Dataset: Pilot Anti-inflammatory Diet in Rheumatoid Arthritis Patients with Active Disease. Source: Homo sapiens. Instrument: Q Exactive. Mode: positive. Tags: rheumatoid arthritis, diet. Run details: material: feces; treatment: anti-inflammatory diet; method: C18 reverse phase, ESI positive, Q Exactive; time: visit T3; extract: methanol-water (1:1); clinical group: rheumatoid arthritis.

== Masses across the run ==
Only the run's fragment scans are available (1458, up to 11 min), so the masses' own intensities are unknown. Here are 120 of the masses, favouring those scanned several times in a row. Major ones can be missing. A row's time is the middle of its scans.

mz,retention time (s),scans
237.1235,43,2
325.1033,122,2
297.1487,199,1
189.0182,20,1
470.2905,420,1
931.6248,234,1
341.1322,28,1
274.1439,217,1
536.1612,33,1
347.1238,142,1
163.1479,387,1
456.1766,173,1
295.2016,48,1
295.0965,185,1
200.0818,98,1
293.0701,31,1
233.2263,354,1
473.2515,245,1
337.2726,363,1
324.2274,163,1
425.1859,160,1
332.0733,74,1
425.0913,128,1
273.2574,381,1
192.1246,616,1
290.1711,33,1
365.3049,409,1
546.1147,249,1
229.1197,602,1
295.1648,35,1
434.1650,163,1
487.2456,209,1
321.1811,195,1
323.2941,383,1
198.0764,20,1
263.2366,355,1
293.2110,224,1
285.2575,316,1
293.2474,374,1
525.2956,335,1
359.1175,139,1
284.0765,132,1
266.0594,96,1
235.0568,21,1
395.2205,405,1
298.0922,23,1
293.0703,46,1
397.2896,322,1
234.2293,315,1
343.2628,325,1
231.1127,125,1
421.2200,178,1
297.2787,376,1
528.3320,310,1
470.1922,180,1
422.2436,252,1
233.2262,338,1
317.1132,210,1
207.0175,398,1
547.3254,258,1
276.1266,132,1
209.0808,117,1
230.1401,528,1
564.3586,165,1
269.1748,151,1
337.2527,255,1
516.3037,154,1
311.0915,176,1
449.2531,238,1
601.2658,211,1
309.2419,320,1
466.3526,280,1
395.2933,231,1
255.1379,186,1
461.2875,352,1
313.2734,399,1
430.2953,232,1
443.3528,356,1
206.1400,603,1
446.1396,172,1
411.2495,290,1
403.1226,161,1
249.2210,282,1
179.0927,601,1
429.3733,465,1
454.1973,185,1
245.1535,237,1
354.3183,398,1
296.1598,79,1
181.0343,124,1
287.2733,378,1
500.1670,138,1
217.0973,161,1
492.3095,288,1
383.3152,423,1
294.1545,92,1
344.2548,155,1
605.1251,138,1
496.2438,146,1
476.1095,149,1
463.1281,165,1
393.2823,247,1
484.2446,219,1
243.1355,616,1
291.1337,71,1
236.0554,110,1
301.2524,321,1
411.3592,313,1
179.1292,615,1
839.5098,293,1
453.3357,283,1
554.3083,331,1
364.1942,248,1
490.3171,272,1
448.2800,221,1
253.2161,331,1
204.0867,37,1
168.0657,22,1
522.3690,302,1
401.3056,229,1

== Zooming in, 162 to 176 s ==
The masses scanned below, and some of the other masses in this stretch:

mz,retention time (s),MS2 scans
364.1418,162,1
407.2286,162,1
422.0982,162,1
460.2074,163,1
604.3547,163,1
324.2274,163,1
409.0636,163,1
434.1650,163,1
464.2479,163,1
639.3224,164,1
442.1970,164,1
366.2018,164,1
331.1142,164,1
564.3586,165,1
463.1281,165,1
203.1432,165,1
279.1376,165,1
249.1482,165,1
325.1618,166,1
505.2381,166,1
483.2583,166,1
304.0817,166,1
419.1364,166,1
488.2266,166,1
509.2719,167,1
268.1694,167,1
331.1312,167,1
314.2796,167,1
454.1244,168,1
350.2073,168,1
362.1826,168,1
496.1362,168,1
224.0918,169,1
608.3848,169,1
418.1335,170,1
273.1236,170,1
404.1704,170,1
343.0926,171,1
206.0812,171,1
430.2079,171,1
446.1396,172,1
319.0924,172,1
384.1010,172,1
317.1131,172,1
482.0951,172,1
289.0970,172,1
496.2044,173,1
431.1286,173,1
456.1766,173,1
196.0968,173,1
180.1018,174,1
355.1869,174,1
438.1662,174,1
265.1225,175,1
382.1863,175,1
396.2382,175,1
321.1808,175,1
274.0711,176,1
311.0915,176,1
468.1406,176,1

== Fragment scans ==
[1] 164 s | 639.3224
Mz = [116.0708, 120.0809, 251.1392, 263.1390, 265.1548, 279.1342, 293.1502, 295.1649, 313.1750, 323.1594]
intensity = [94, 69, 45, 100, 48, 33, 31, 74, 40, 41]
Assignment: C30H47N4O11+; most likely C30H46N4O11 as [M+H]+. No structure assigned. Estimated probability 0.96. Likely class: Carboxylic acids and derivatives.
Ranked candidates for C30H46N4O11 [M+H]+: CC(C)CC(NC(=O)C(NCC(=O)C(O)C(O)C(O)CO)C(C)O)C(=O)NC(Cc1ccccc1)C(=O)N1CCCC1C(=O)O (in silico) 0.18; not listed 0.82
Peak assignments: m/z 295.1649 C15H23N2O4+; m/z 293.1502 C15H21N2O4+; m/z 279.1342 C14H19N2O4+; m/z 265.1548 C14H21N2O3+; m/z 263.1390 C14H19N2O3+; m/z 251.1392 C13H19N2O3+; m/z 120.0809 C8H10N+; m/z 116.0708 C5H10NO2+

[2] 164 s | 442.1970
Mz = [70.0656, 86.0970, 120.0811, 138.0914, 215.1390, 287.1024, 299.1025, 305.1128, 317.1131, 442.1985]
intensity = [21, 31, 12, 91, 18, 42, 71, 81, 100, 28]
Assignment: Tentative composition C23H28N3O6+. This ion alone may not settle the call. Estimated probability 0.71.
Peak assignments: m/z 442.1985 C23H28N3O6+ precursor; m/z 317.1131 C16H17N2O5+; m/z 305.1128 C15H17N2O5+; m/z 299.1025 C16H15N2O4+; m/z 287.1024 C15H15N2O4+; m/z 215.1390 C10H19N2O3+; m/z 138.0914 C8H12NO+; m/z 120.0811 C8H10N+; m/z 86.0970 C5H12N+; m/z 70.0656 C4H8N+

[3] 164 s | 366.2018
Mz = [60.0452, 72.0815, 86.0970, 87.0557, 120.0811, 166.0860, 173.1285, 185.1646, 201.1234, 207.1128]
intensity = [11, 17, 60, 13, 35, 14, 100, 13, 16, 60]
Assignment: [M+H]+ of C18H27N3O5; a weak lead is Ser-Leu-Phe, CC(C)CC(NC(=O)C(N)CO)C(=O)NC(Cc1ccccc1)C(=O)O or something close to it. Estimated probability 0.52.
Ranked candidates for C18H27N3O5 [M+H]+: Ser-Leu-Phe, CC(C)CC(NC(=O)C(N)CO)C(=O)NC(Cc1ccccc1)C(=O)O 0.26; Ser-Ile-Phe, CCC(C)C(NC(=O)C(N)CO)C(=O)NC(Cc1ccccc1)C(=O)O 0.07; not listed 0.67
Peak assignments: m/z 207.1128 C11H15N2O2+; m/z 201.1234 C9H17N2O3+; m/z 185.1646 C10H21N2O+; m/z 173.1285 C8H17N2O2+; m/z 166.0860 C9H12NO2+; m/z 120.0811 C8H10N+; m/z 87.0557 C3H7N2O+; m/z 86.0970 C5H12N+; m/z 72.0815 C4H10N+; m/z 60.0452 C2H6NO+

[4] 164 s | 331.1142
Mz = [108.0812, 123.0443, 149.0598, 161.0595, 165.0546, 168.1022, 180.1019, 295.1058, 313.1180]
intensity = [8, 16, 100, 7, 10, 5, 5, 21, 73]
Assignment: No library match. No formula scored well. Low-mass fragments fit 123.0443 C7H7O2+, 108.0812 C7H10N+.

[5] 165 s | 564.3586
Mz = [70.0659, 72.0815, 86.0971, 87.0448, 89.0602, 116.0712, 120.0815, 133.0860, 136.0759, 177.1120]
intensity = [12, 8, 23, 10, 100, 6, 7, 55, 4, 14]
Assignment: Composition C24H54NO13+; not identified further. Estimated probability 1.00.
Peak assignments: m/z 177.1120 C8H17O4+; m/z 133.0860 C6H13O3+; m/z 89.0602 C4H9O2+; m/z 87.0448 C4H7O2+

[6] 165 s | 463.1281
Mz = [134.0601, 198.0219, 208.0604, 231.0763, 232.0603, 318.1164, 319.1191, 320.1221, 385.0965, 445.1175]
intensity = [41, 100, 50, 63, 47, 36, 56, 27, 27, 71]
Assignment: C20H23N4O7S+; most likely C20H22N4O7S as [M+H]+. No structure assigned. Estimated probability 0.77.
Peak assignments: m/z 445.1175 C20H21N4O6S+; m/z 385.0965 C18H17N4O4S+; m/z 318.1164 C17H20NO3S+; m/z 208.0604 C10H10NO4+; m/z 198.0219 C8H8NO3S+; m/z 134.0601 C8H8NO+

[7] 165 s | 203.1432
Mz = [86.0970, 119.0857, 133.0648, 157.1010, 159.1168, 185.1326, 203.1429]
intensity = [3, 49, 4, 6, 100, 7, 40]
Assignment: Composition C14H19O+; not identified further. Estimated probability 0.99.
Peak assignments: m/z 203.1429 C14H19O+ precursor; m/z 185.1326 C14H17+; m/z 159.1168 C12H15+; m/z 157.1010 C12H13+; m/z 133.0648 C9H9O+; m/z 119.0857 C9H11+

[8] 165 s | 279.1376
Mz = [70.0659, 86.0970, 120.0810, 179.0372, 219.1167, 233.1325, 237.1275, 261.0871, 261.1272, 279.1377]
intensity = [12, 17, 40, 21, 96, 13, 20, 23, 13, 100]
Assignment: Tentative composition C11H23N2O4S+. This spectrum alone may not be enough to confirm it. Estimated probability 0.71.
Peak assignments: m/z 279.1377 C11H23N2O4S+ precursor; m/z 261.1272 C11H21N2O3S+; m/z 237.1275 C9H21N2O3S+; m/z 233.1325 C10H21N2O2S+; m/z 219.1167 C9H19N2O2S+; m/z 179.0372 C6H11O4S+; m/z 120.0810 C8H10N+; m/z 86.0970 C5H12N+; m/z 70.0659 C4H8N+

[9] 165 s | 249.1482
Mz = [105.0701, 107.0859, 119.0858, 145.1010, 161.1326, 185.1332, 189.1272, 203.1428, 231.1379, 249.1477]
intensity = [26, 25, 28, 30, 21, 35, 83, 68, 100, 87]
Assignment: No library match. No formula scored well. Losses from the precursor: H2O to 231.1379, CH2O2 to 203.1428, C2H4O2 to 189.1272, CH2O2 + H2O to 185.1332. Low-mass fragments fit 161.1326 C12H17+, 145.1010 C11H13+, 119.0858 C9H11+, 107.0859 C8H11+, 105.0701 C8H9+.

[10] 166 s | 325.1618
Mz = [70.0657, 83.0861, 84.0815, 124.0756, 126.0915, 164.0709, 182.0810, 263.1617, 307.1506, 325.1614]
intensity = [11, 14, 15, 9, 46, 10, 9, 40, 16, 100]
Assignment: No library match. No formula scored well. Low-mass fragments fit 126.0915 C7H12NO+, 124.0756 C7H10NO+, 84.0815 C5H10N+, 83.0861 C6H11+, 70.0657 C4H8N+.

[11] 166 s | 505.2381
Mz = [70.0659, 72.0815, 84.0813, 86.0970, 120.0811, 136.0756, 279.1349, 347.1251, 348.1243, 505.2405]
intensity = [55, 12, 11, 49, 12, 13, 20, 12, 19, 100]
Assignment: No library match. No formula scored well. Low-mass fragments fit 136.0756 C8H10NO+, 120.0811 C8H10N+, 86.0970 C5H12N+, 84.0813 C5H10N+, 72.0815 C4H10N+, 70.0659 C4H8N+.

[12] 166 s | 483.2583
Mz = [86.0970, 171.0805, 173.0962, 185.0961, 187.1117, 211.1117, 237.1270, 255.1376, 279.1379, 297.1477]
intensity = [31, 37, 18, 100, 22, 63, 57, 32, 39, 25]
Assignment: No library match. No formula scored well. Low-mass fragments fit 86.0970 C5H12N+.

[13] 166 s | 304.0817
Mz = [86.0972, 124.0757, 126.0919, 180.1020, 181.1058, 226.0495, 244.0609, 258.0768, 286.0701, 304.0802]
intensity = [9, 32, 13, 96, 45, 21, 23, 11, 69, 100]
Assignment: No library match. No formula scored well. Losses from the precursor: CH2O2 to 258.0768, C2H4O2 to 244.0609. Low-mass fragments fit 126.0919 C7H12NO+, 124.0757 C7H10NO+, 86.0972 C5H12N+.

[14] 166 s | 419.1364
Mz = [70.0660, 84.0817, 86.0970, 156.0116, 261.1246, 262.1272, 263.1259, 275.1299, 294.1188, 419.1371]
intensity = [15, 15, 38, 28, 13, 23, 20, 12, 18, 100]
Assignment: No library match. No formula scored well. Low-mass fragments fit 86.0970 C5H12N+.

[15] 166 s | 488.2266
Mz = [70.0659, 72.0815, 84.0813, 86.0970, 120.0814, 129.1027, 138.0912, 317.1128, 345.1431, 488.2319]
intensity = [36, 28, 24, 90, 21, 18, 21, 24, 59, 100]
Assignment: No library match. No formula scored well. Low-mass fragments fit 138.0912 C8H12NO+, 129.1027 C6H13N2O+, 120.0814 C8H10N+, 86.0970 C5H12N+, 84.0813 C5H10N+.

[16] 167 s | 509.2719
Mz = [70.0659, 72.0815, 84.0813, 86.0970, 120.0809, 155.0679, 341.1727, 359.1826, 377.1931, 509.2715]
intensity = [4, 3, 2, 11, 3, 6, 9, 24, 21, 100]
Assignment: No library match. No formula scored well. Low-mass fragments fit 120.0809 C8H10N+, 86.0970 C5H12N+, 84.0813 C5H10N+, 72.0815 C4H10N+.

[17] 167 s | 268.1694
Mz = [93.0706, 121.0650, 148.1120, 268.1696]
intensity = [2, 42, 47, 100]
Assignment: Composition C18H22NO+; not identified further. Estimated probability 0.99.
Peak assignments: m/z 268.1696 C18H22NO+ precursor; m/z 148.1120 C10H14N+; m/z 121.0650 C8H9O+; m/z 93.0706 C7H9+

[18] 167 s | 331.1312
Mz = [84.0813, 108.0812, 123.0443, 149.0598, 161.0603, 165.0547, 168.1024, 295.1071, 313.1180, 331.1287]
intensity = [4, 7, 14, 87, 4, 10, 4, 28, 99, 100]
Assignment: Tentative composition C17H19N2O5+. Estimated probability 0.69.
Peak assignments: m/z 331.1287 C17H19N2O5+ precursor; m/z 313.1180 C17H17N2O4+; m/z 295.1071 C17H15N2O3+; m/z 168.1024 C9H14NO2+; m/z 165.0547 C9H9O3+; m/z 161.0603 C10H9O2+; m/z 149.0598 C9H9O2+; m/z 123.0443 C7H7O2+; m/z 108.0812 C7H10N+

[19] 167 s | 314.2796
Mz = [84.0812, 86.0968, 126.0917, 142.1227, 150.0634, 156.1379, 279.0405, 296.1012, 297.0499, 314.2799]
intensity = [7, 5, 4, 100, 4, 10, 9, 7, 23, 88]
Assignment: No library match. Tentative formulas, best first: C17H36N3O2+ 0.86. If right, neutral C17H35N3O2, [M+H]+. If C17H36N3O2+: fragment formulas: 156.1379 C9H18NO+, 142.1227 C8H16NO+, 126.0917 C7H12NO+, 86.0968 C5H12N+, 84.0812 C5H10N+.

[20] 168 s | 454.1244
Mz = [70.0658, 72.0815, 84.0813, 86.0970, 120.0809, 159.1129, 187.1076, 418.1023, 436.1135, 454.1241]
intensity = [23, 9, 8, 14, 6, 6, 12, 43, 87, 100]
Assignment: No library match. No formula scored well. Losses from the precursor: H2O to 436.1135. Low-mass fragments fit 159.1129 C7H15N2O2+, 120.0809 C8H10N+, 86.0970 C5H12N+, 84.0813 C5H10N+, 72.0815 C4H10N+, 70.0658 C4H8N+.

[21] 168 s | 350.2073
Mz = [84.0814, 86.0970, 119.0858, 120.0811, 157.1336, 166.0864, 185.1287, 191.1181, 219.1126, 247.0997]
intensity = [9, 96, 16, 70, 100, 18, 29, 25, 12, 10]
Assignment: C18H28N3O4+; most likely C18H27N3O4 as [M+H]+. No structure assigned. Estimated probability 0.97. Likely class: Polypeptides.
Ranked candidates for C18H27N3O4 [M+H]+: Ala-Ile-Phe, CCC(C)C(NC(=O)C(C)N)C(=O)NC(Cc1ccccc1)C(=O)O 0.08; Leu-Ala-Phe, CC(C)CC(N)C(=O)NC(C)C(=O)NC(Cc1ccccc1)C(=O)O 0.05; not listed 0.87
Peak assignments: m/z 219.1126 C12H15N2O2+; m/z 191.1181 C11H15N2O+; m/z 185.1287 C9H17N2O2+; m/z 166.0864 C9H12NO2+; m/z 157.1336 C8H17N2O+; m/z 120.0811 C8H10N+; m/z 119.0858 C9H11+; m/z 86.0970 C5H12N+; m/z 84.0814 C5H10N+

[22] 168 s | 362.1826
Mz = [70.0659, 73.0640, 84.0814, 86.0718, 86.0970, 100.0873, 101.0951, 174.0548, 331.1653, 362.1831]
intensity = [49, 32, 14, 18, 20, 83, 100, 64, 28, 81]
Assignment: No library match. Tentative formulas, best first: C17H24N5O4+ 0.37. Low-mass fragments fit 100.0873 C4H10N3+, 86.0970 C5H12N+, 86.0718 C3H8N3+, 84.0814 C5H10N+, 70.0659 C4H8N+.

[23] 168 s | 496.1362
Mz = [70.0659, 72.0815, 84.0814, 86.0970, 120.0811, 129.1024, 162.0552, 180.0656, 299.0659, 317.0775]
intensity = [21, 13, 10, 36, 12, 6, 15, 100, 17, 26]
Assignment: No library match. No formula scored well. Low-mass fragments fit 129.1024 C6H13N2O+, 120.0811 C8H10N+, 86.0970 C5H12N+, 84.0814 C5H10N+, 72.0815 C4H10N+, 70.0659 C4H8N+.

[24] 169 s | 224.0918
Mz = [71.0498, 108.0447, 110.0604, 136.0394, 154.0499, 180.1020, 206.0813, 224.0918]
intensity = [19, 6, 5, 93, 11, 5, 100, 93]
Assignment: C11H14NO4+; most likely C11H13NO4 as [M+H]+. No structure assigned. Estimated probability 1.00.
Ranked candidates for C11H13NO4 [M+H]+: 5-(butanoylamino)-2-hydroxybenzoic acid, CCCC(=O)Nc1ccc(O)c(C(=O)O)c1 0.47; 2-hydroxy-5-(2-methylpropanoylamino)benzoic acid, CC(C)C(=O)Nc1ccc(O)c(C(=O)O)c1 0.07; not listed 0.46
Peak assignments: m/z 224.0918 C11H14NO4+ precursor; m/z 206.0813 C11H12NO3+; m/z 180.1020 C10H14NO2+; m/z 154.0499 C7H8NO3+; m/z 136.0394 C7H6NO2+; m/z 110.0604 C6H8NO+; m/z 108.0447 C6H6NO+; m/z 71.0498 C4H7O+

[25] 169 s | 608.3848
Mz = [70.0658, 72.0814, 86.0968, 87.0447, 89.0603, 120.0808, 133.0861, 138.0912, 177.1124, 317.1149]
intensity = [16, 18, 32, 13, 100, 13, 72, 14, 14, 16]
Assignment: Composition C26H58NO14+; not identified further. Estimated probability 1.00.
Peak assignments: m/z 177.1124 C8H17O4+; m/z 133.0861 C6H13O3+; m/z 89.0603 C4H9O2+; m/z 87.0447 C4H7O2+

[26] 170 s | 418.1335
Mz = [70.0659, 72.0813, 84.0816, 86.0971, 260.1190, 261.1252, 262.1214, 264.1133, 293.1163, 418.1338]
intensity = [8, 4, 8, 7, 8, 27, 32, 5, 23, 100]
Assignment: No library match. No formula scored well. Low-mass fragments fit 86.0971 C5H12N+, 72.0813 C4H10N+.

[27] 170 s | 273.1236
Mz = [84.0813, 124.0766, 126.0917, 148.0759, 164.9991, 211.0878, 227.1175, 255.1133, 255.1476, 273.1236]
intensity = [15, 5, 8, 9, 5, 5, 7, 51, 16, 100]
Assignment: Tentative composition C15H17N2O3+. Estimated probability 0.86.
Peak assignments: m/z 273.1236 C15H17N2O3+ precursor; m/z 255.1133 C15H15N2O2+; m/z 227.1175 C14H15N2O+; m/z 211.0878 C13H11N2O+; m/z 148.0759 C9H10NO+; m/z 126.0917 C7H12NO+; m/z 124.0766 C7H10NO+; m/z 84.0813 C5H10N+

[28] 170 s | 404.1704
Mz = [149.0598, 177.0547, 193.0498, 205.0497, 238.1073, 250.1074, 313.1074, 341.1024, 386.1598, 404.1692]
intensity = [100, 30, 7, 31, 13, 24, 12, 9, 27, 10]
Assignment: Composition C21H26NO7+; not identified further. Estimated probability 0.99.
Peak assignments: m/z 404.1692 C21H26NO7+ precursor; m/z 386.1598 C21H24NO6+; m/z 341.1024 C19H17O6+; m/z 313.1074 C18H17O5+; m/z 250.1074 C13H16NO4+; m/z 238.1073 C12H16NO4+; m/z 205.0497 C11H9O4+; m/z 193.0498 C10H9O4+; m/z 177.0547 C10H9O3+; m/z 149.0598 C9H9O2+

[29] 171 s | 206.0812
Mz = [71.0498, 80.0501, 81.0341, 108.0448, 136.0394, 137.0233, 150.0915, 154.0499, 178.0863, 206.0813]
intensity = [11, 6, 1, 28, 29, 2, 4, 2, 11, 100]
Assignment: Comes out with scan 24, and together they fit one molecule, C11H13NO4, as [M+H]+ there and [M+H-H2O]+ here. The ion is then C11H12NO3+.
Peak assignments: m/z 206.0813 C11H12NO3+ precursor; m/z 178.0863 C10H12NO2+; m/z 154.0499 C7H8NO3+; m/z 150.0915 C9H12NO+; m/z 137.0233 C7H5O3+; m/z 136.0394 C7H6NO2+; m/z 108.0448 C6H6NO+; m/z 81.0341 C5H5O+; m/z 80.0501 C5H6N+; m/z 71.0498 C4H7O+

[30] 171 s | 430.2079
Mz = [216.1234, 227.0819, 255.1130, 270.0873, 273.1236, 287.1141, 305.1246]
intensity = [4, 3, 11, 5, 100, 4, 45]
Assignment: Tentative composition C21H28N5O5+. Estimated probability 0.74.
Peak assignments: m/z 305.1246 C14H17N4O4+; m/z 287.1141 C14H15N4O3+; m/z 273.1236 C15H17N2O3+; m/z 270.0873 C14H12N3O3+; m/z 255.1130 C15H15N2O2+

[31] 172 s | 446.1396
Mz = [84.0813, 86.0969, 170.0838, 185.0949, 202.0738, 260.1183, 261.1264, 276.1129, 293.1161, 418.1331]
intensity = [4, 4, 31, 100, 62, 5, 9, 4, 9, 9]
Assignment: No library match. Tentative formulas, best first: C23H26Cl2N3O2+ 0.27.

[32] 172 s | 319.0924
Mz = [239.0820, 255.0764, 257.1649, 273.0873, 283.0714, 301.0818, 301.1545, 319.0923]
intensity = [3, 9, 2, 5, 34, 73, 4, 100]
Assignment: Composition C15H15N2O6+; not identified further. Estimated probability 1.00.
Peak assignments: m/z 319.0923 C15H15N2O6+ precursor; m/z 301.0818 C15H13N2O5+; m/z 283.0714 C15H11N2O4+; m/z 273.0873 C14H13N2O4+; m/z 255.0764 C14H11N2O3+

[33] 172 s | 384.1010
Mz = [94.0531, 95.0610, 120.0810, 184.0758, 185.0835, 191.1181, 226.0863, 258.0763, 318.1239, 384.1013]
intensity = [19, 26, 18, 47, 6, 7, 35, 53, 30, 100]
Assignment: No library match. Tentative formulas, best first: C19H18N3O4S+ 0.80. If right, neutral C19H17N3O4S, [M+H]+. If C19H18N3O4S+: assigned product ions: 318.1239 C19H16N3O2+, 258.0763 C14H12NO4+, 120.0810 C8H10N+, 95.0610 C5H7N2+.

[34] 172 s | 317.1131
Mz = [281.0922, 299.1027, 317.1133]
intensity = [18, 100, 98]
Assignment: Composition C16H17N2O5+; not identified further. Estimated probability 1.00.
Peak assignments: m/z 317.1133 C16H17N2O5+ precursor; m/z 299.1027 C16H15N2O4+; m/z 281.0922 C16H13N2O3+

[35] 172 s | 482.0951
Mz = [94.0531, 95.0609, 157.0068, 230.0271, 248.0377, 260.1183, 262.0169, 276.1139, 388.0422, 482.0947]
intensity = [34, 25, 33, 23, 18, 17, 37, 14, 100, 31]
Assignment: [M+H]+ of C22H19N5O4S2; a weak lead is O=S(=O)(Nc1ccccn1)c1ccc(Nc2ccc(S(=O)(=O)Nc3ccccn3)cc2)cc1 or something close to it. Estimated probability 0.52. Likely class: Benzene and substituted derivatives.
Ranked candidates for C22H19N5O4S2 [M+H]+: O=S(=O)(Nc1ccccn1)c1ccc(Nc2ccc(S(=O)(=O)Nc3ccccn3)cc2)cc1 0.40; not listed 0.60
Peak assignments: m/z 482.0947 C22H20N5O4S2+ precursor; m/z 388.0422 C17H14N3O4S2+; m/z 262.0169 C12H8NO4S+; m/z 248.0377 C12H10NO3S+; m/z 157.0068 C5H5N2O2S+; m/z 95.0609 C5H7N2+; m/z 94.0531 C5H6N2+•

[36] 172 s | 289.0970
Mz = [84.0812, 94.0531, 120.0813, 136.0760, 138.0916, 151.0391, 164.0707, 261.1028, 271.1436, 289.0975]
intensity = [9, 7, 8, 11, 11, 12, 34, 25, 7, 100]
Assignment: Tentative composition C18H13N2O2+.

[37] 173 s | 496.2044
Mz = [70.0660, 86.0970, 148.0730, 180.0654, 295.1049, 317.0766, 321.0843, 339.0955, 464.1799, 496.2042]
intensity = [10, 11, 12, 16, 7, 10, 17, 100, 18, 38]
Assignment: Tentative composition C24H31N3NaO7+. This scan alone may not settle the call. Estimated probability 0.68.
Peak assignments: m/z 496.2042 C24H31N3NaO7+ precursor; m/z 464.1799 C23H27N3NaO6+; m/z 339.0955 C16H16N2NaO5+; m/z 321.0843 C16H14N2NaO4+; m/z 317.0766 C15H13N2O6+; m/z 295.1049 C15H16N2NaO3+; m/z 180.0654 C9H10NO3+; m/z 148.0730 C7H11NNaO+; m/z 86.0970 C5H12N+; m/z 70.0660 C4H8N+

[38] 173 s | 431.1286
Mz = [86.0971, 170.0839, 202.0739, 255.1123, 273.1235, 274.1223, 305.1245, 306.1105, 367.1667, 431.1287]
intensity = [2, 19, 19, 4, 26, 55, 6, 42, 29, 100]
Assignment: Tentative composition C22H19N6O2S+. Estimated probability 0.57.
Ranked candidates for C22H18N6O2S [M+H]+: O=S(=O)(Nc1ccccn1)c1ccc(N=Nc2ccc(Nc3ccncc3)cc2)cc1 (in silico) 0.16; not listed 0.84
Peak assignments: m/z 431.1287 C22H19N6O2S+ precursor; m/z 367.1667 C22H19N6+; m/z 306.1105 C17H14N4O2+•; m/z 274.1223 C19H16NO+; m/z 255.1123 C15H15N2O2+; m/z 202.0739 C11H10N2O2+•; m/z 170.0839 C11H10N2+•

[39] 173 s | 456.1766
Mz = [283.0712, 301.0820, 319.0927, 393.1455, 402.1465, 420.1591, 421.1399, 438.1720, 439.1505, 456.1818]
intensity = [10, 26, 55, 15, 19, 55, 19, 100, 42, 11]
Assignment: Composition C23H26N3O7+; not identified further. Estimated probability 0.99.
Ranked candidates for C23H25N3O7 [M+H]+: CN(C)c1ccc(O)c2c(O)c3c(cc12)CC1C(N(C)C)C(=O)C(C(N)=O)=C(O)C1(O)C3=O 0.12; NC(=O)C1=C(O)C2(O)C(=O)C3=C(O)c4c(O)ccc(N5CCCC5)c4CC3CC2C(N)C1=O 0.07; not listed 0.81
Peak assignments: m/z 456.1818 C23H26N3O7+ precursor; m/z 439.1505 C23H23N2O7+; m/z 421.1399 C23H21N2O6+; m/z 402.1465 C23H20N3O4+; m/z 393.1455 C22H21N2O5+; m/z 319.0927 C15H15N2O6+; m/z 301.0820 C15H13N2O5+; m/z 283.0712 C15H11N2O4+

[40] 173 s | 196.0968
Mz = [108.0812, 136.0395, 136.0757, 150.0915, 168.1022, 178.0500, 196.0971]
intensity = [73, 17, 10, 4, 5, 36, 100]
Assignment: C10H14NO3+; most likely C10H13NO3 as [M+H]+. No structure assigned. Estimated probability 0.87.
Ranked candidates for C10H13NO3 [M+H]+: 3-(5-formyl-2,4-dimethyl-1H-pyrrol-3-yl)propanoic acid, Cc1[nH]c(C=O)c(C)c1CCC(=O)O 0.47; 3-(2-formyl-4,5-dimethyl-1H-pyrrol-3-yl)propanoic acid, Cc1[nH]c(C=O)c(CCC(=O)O)c1C 0.04; 3-(4-ethyl-5-formyl-1H-pyrrol-3-yl)propanoic acid, CCc1c(CCC(=O)O)c[nH]c1C=O 0.03; 3-(3-formyl-2,4-dimethylpyrrol-1-yl)propanoic acid, Cc1cn(CCC(=O)O)c(C)c1C=O 0.03; not listed 0.43
Peak assignments: m/z 196.0971 C10H14NO3+ precursor; m/z 168.1022 C9H14NO2+; m/z 150.0915 C9H12NO+; m/z 136.0757 C8H10NO+; m/z 136.0395 C7H6NO2+; m/z 108.0812 C7H10N+

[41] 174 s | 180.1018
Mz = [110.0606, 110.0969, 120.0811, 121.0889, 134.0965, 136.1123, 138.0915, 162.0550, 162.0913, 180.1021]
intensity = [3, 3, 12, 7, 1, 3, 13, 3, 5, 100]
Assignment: Composition C10H14NO2+; not identified further. Estimated probability 0.99.
Peak assignments: m/z 180.1021 C10H14NO2+ precursor; m/z 162.0913 C10H12NO+; m/z 138.0915 C8H12NO+; m/z 136.1123 C9H14N+; m/z 134.0965 C9H12N+; m/z 121.0889 C8H11N+•; m/z 120.0811 C8H10N+; m/z 110.0969 C7H12N+; m/z 110.0606 C6H8NO+

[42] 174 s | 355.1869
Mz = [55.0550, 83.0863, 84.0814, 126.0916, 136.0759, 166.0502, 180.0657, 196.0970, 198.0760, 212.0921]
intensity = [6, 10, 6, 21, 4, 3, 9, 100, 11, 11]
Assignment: Tentative composition C17H27N2O6+. This ion alone may not settle the call. Estimated probability 0.54.
Peak assignments: m/z 212.0921 C10H14NO4+; m/z 198.0760 C9H12NO4+; m/z 196.0970 C10H14NO3+; m/z 180.0657 C9H10NO3+; m/z 136.0759 C8H10NO+; m/z 126.0916 C7H12NO+; m/z 84.0814 C5H10N+; m/z 83.0863 C6H11+; m/z 55.0550 C4H7+

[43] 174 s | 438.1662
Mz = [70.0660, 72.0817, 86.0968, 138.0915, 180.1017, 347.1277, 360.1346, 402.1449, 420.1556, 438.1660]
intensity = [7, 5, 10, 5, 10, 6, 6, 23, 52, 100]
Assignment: Composition C23H24N3O6+; not identified further. This ion alone may not settle the call. Estimated probability 0.96.
Peak assignments: m/z 438.1660 C23H24N3O6+ precursor; m/z 420.1556 C23H22N3O5+; m/z 402.1449 C23H20N3O4+; m/z 360.1346 C21H18N3O3+; m/z 347.1277 C22H19O4+; m/z 180.1017 C10H14NO2+; m/z 138.0915 C8H12NO+; m/z 86.0968 C5H12N+; m/z 72.0817 C4H10N+; m/z 70.0660 C4H8N+

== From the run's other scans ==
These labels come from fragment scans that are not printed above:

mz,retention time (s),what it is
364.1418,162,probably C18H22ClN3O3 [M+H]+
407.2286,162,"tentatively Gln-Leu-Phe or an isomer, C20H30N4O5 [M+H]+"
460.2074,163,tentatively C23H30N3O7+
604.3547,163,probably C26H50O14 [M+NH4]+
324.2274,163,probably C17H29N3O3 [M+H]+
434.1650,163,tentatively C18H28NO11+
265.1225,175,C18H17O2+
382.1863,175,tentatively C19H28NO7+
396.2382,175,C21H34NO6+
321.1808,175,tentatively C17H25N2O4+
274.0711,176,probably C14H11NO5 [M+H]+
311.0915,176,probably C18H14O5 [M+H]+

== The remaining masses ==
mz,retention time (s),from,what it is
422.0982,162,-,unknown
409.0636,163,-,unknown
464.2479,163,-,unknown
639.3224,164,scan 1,probably C30H46N4O11 [M+H]+
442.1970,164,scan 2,tentatively C23H28N3O6+
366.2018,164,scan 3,"tentatively Ser-Leu-Phe or an isomer, C18H27N3O5 [M+H]+"
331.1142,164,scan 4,unknown
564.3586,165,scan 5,C24H54NO13+
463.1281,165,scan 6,probably C20H22N4O7S [M+H]+
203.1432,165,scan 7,C14H19O+
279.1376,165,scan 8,tentatively C11H23N2O4S+
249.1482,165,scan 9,unknown
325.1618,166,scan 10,unknown
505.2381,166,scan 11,unknown
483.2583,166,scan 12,unknown
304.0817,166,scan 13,unknown
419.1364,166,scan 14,unknown
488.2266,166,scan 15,unknown
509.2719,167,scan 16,unknown
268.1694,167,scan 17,C18H22NO+
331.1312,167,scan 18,tentatively C17H19N2O5+
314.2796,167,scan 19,unknown
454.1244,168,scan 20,unknown
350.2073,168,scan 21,probably C18H27N3O4 [M+H]+
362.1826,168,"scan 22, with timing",probably [M+K]+ of the molecule that gives 324.2274 (C17H29N3O3)
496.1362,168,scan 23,unknown
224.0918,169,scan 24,probably C11H13NO4 [M+H]+
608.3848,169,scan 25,C26H58NO14+
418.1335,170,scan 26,unknown
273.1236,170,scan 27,tentatively C15H17N2O3+
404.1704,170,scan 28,C21H26NO7+
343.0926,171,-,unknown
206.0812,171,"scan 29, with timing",probably [M+H-H2O]+ of the molecule that gives 224.0918 (C11H13NO4)
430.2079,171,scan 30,tentatively C21H28N5O5+
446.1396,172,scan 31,unknown
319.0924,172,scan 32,C15H15N2O6+
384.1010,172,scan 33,unknown
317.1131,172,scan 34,C16H17N2O5+
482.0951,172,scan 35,"tentatively O=S(=O)(Nc1ccccn1)c1ccc(Nc2ccc(S(=O)(=O)Nc3ccccn3)cc2)cc1 or an isomer, C22H19N5O4S2 [M+H]+, often an added standard"
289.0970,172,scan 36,tentatively C18H13N2O2+
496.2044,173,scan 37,tentatively C24H31N3NaO7+
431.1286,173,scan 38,tentatively C22H19N6O2S+
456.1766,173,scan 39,C23H26N3O7+
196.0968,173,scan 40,probably C10H13NO3 [M+H]+
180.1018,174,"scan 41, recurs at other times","C10H14NO2+ (perhaps background, or a peak's tail)"
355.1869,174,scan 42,tentatively C17H27N2O6+
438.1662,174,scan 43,probably C23H24N3O6+
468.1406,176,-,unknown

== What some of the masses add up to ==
- At 163 s, 2 masses probably come from one molecule, C17H29N3O3: 324.2274 [M+H]+ and 362.1826 [M+K]+.
- At 169 s, 2 masses probably come from one molecule, C11H13NO4: 224.0918 [M+H]+ and 206.0812 [M+H-H2O]+.